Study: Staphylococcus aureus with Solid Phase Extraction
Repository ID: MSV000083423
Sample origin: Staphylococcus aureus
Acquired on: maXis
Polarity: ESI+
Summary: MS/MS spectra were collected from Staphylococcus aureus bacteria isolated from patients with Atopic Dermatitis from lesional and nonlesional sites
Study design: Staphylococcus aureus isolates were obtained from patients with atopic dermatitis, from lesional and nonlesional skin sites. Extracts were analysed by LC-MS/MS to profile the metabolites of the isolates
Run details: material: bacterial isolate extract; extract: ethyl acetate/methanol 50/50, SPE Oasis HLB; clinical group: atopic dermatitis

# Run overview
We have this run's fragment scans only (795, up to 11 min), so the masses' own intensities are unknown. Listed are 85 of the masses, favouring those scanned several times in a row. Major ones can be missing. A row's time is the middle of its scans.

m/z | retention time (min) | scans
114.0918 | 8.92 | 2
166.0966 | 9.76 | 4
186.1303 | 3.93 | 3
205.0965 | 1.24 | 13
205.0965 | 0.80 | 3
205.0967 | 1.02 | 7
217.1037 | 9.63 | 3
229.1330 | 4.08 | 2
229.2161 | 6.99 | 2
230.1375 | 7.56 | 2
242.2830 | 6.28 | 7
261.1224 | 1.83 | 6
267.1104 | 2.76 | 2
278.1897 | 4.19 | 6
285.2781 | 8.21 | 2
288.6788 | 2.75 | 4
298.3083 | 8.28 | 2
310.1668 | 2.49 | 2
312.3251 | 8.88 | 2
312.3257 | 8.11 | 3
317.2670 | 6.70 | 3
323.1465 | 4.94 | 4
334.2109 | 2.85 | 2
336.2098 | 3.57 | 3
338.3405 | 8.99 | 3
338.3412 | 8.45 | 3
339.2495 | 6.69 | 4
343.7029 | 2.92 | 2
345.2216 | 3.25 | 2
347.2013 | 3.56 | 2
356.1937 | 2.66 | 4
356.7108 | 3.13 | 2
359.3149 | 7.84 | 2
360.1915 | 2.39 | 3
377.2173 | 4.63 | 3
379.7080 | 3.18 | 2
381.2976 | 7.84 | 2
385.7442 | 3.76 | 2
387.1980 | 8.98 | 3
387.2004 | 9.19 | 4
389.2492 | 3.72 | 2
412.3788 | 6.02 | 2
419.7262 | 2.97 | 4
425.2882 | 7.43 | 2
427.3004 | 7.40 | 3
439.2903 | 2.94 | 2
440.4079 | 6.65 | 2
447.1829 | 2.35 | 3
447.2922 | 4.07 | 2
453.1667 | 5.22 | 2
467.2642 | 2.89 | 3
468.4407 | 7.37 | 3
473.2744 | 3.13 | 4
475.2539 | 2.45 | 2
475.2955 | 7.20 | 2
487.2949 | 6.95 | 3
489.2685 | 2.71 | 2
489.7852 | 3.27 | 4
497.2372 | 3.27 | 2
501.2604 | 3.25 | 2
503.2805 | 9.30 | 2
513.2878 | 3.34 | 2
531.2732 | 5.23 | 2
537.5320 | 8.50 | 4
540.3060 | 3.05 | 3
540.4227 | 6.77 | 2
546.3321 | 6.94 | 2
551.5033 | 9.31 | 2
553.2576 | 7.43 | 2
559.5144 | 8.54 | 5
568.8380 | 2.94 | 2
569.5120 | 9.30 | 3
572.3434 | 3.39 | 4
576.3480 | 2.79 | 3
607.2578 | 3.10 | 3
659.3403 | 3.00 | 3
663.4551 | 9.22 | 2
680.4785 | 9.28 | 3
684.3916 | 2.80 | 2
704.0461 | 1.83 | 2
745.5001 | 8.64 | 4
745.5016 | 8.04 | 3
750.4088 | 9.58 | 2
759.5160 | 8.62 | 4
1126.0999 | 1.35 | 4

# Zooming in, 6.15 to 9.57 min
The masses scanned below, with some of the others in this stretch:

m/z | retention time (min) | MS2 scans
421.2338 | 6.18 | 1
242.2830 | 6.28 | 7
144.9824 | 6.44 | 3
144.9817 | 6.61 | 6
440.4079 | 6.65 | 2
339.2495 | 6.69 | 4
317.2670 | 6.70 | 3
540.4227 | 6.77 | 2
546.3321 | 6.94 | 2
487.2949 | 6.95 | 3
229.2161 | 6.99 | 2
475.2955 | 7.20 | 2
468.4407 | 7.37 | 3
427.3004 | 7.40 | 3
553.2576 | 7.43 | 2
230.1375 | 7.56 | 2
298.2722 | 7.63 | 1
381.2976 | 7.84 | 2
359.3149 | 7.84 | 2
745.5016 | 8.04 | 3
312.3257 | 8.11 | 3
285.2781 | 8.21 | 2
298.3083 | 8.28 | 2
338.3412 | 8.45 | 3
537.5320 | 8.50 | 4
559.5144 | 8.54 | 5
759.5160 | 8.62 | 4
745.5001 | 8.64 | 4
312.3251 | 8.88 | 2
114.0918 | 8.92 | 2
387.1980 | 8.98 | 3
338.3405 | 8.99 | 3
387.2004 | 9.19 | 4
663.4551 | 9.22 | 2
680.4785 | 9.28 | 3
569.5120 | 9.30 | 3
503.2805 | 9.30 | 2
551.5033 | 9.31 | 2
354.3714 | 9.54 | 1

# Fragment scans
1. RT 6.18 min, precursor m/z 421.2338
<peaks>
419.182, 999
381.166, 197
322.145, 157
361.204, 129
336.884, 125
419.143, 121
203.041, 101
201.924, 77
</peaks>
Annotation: Ion formula C18H39NaO7P+; adduct and structure open. This scan alone may not settle the call. Much of the strong signal is not assigned to this ion.

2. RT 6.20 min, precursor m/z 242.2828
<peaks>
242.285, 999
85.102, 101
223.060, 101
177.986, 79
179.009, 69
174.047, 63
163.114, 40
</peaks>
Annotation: Best ion formula, uncertain: C16H36N+.

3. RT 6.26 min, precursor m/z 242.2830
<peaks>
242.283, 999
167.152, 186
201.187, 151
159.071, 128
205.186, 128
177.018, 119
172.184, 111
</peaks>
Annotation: Best ion formula, uncertain: C16H36N+.

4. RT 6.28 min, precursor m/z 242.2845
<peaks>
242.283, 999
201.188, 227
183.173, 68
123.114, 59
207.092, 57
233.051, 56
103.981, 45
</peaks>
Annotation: Best ion formula, uncertain: C16H36N+. This scan alone may not settle the call.

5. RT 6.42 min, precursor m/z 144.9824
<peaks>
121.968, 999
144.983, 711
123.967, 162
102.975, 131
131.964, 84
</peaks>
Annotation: Best ion formula, uncertain: C5H2N2NaS+. This scan alone may not settle the call. Much of the strong signal is not assigned to this ion.

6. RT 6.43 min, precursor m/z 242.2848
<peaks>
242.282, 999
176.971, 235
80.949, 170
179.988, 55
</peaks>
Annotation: Best ion formula, uncertain: C16H36N+.

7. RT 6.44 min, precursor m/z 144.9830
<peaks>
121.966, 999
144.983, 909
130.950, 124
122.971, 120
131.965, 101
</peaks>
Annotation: Best ion formula, uncertain: C5H2N2NaS+. This scan alone may not settle the call. Much of the strong signal is not assigned to this ion.

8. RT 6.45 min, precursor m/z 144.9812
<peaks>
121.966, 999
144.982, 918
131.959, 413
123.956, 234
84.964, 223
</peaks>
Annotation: Best ion formula, uncertain: C2H7ClO3P+. Much of the strong signal is not assigned to this ion.

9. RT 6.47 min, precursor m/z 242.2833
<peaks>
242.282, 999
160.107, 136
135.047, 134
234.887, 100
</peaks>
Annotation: Best ion formula, uncertain: C16H36N+.

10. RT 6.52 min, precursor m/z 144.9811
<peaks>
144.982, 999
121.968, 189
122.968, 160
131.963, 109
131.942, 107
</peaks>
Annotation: Best ion formula, uncertain: C2H7ClO3P+.

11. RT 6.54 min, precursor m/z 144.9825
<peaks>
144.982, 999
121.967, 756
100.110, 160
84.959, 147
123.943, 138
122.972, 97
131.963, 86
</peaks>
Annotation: Best ion formula, uncertain: C5H2N2NaS+. Much of the strong signal is not assigned to this ion.

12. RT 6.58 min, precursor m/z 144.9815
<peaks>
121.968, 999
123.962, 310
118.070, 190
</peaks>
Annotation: Best ion formula, uncertain: C2H7ClO3P+. Much of the strong signal is not assigned to this ion.

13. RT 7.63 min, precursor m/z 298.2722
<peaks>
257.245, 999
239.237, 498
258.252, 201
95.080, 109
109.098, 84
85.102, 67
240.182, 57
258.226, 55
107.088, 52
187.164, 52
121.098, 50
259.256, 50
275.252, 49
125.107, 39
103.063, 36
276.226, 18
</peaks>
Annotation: Ion formula C18H36NO2+; adduct and structure open.
Annotated peaks: 85.102 = C6H13+ | 239.237 = C16H31O+ (loss of C2H5NO) | 257.245 = C16H33O2+ (loss of C2H3N)

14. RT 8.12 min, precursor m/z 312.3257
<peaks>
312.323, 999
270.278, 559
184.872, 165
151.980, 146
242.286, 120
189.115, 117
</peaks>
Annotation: Ion formula C20H42NO+; adduct and structure open.
Structure candidates for C20H41NO [M+H]+, most likely first: N-propylheptadecanamide, CCCCCCCCCCCCCCCCC(=O)NCCC, p=10% | N-propan-2-ylheptadecanamide, CCCCCCCCCCCCCCCCC(=O)NC(C)C, p=4% | something else, p=86%
Annotated peaks: 242.286 = C16H36N+ (loss of C4H6O) | 270.278 = C17H36NO+ (loss of C3H6) | 312.323 = C20H42NO+ precursor

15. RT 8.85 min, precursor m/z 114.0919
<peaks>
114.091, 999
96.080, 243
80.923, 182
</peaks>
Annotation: Best ion formula, uncertain: C6H12NO+. May be an in-source fragment.
Annotated peaks: 96.080 = C6H10N+ (loss of H2O) | 114.091 = C6H12NO+ precursor

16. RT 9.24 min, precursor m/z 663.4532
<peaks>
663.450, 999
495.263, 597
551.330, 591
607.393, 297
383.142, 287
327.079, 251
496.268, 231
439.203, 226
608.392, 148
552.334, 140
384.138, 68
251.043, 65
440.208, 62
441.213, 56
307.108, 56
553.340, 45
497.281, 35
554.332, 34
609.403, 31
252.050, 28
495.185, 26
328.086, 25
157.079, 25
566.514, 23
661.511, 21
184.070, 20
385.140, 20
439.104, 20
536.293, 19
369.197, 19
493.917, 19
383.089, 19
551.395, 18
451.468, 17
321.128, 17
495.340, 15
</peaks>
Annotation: Tris(2,4-di-tert-butylphenyl)phosphate, C42H63O4P, [M+H]+, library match (level 2). SMILES CC(C)(C)c1ccc(OP(=O)(Oc2ccc(C(C)(C)C)cc2C(C)(C)C)Oc2ccc(C(C)(C)C)cc2C(C)(C)C)c(C(C)(C)C)c1.
Annotated peaks: 383.142 = C22H24O4P+ | 439.203 = C26H32O4P+ | 441.213 = C26H34O4P+ | 495.263 = C30H40O4P+ | 551.330 = C34H48O4P+ | 607.393 = C38H56O4P+ (loss of C4H8) | 609.403 = C38H58O4P+ (loss of C4H6) | 663.450 = C42H64O4P+ precursor

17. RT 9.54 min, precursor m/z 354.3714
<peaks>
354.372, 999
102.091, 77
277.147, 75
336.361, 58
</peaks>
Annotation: Ion formula C23H48NO+; adduct and structure open.
Annotated peaks: 102.091 = C5H12NO+ | 336.361 = C23H46N+ (loss of H2O) | 354.372 = C23H48NO+ precursor

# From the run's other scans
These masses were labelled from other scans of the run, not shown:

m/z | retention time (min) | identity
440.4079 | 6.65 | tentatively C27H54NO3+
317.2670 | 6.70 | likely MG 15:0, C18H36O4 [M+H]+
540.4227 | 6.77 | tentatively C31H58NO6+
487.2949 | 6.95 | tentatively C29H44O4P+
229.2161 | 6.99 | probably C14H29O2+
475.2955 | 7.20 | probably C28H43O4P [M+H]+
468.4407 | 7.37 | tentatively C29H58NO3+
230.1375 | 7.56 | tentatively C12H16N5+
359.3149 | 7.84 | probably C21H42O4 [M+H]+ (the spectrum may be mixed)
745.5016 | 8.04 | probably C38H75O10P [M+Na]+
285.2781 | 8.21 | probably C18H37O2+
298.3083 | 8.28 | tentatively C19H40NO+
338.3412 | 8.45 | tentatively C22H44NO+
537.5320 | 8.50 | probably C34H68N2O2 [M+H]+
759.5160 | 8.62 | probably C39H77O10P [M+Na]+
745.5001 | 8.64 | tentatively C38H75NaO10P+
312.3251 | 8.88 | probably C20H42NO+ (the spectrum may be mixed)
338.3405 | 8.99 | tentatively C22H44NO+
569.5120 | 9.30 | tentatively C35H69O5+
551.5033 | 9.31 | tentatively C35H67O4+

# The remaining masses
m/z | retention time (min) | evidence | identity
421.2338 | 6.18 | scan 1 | probably C18H39NaO7P+ (the spectrum may be mixed)
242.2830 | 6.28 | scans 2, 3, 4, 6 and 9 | tentatively C16H36N+
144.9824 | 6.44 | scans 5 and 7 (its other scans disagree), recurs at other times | tentatively C5H2N2NaS+ (the spectrum may be mixed) (perhaps background, or a peak's tail)
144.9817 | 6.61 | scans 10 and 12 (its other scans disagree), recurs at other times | tentatively C2H7ClO3P+ (perhaps background, or a peak's tail)
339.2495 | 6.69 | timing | probably [M+Na]+ of the molecule that gives 317.2670 (likely MG 15:0)
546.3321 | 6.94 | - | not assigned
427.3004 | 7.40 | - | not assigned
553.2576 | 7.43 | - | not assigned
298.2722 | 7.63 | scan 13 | C18H36NO2+
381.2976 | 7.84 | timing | probably [M+Na]+ of the molecule that gives 359.3149 (C21H42O4)
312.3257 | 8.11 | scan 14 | C20H42NO+
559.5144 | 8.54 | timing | probably [M+Na]+ of the molecule that gives 537.5320 (C34H68N2O2)
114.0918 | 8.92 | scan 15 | tentatively C6H12NO+
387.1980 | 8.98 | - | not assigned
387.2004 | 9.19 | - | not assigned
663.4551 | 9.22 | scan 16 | putatively Tris(2,4-di-tert-butylphenyl)phosphate, C42H63O4P [M+H]+, usually a lab contaminant
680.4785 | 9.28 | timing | probably [M+NH4]+ of the molecule that gives 663.4551 (putatively Tris(2,4-di-tert-butylphenyl)phosphate), usually a lab contaminant
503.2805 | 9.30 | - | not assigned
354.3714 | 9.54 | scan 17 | C23H48NO+

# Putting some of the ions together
- At 6.70 min, 2 masses probably come from one molecule, likely MG 15:0 (C18H36O4): 317.2670 [M+H]+ and 339.2495 [M+Na]+.
- At 7.84 min, 2 masses probably come from one molecule, C21H42O4: 359.3149 [M+H]+ and 381.2976 [M+Na]+.
- At 8.50 min, 2 masses probably come from one molecule, C34H68N2O2: 537.5320 [M+H]+ and 559.5144 [M+Na]+.
- At 9.22 min, 2 masses probably come from one molecule, putatively Tris(2,4-di-tert-butylphenyl)phosphate (C42H63O4P), usually a lab contaminant: 663.4551 [M+H]+ and 680.4785 [M+NH4]+.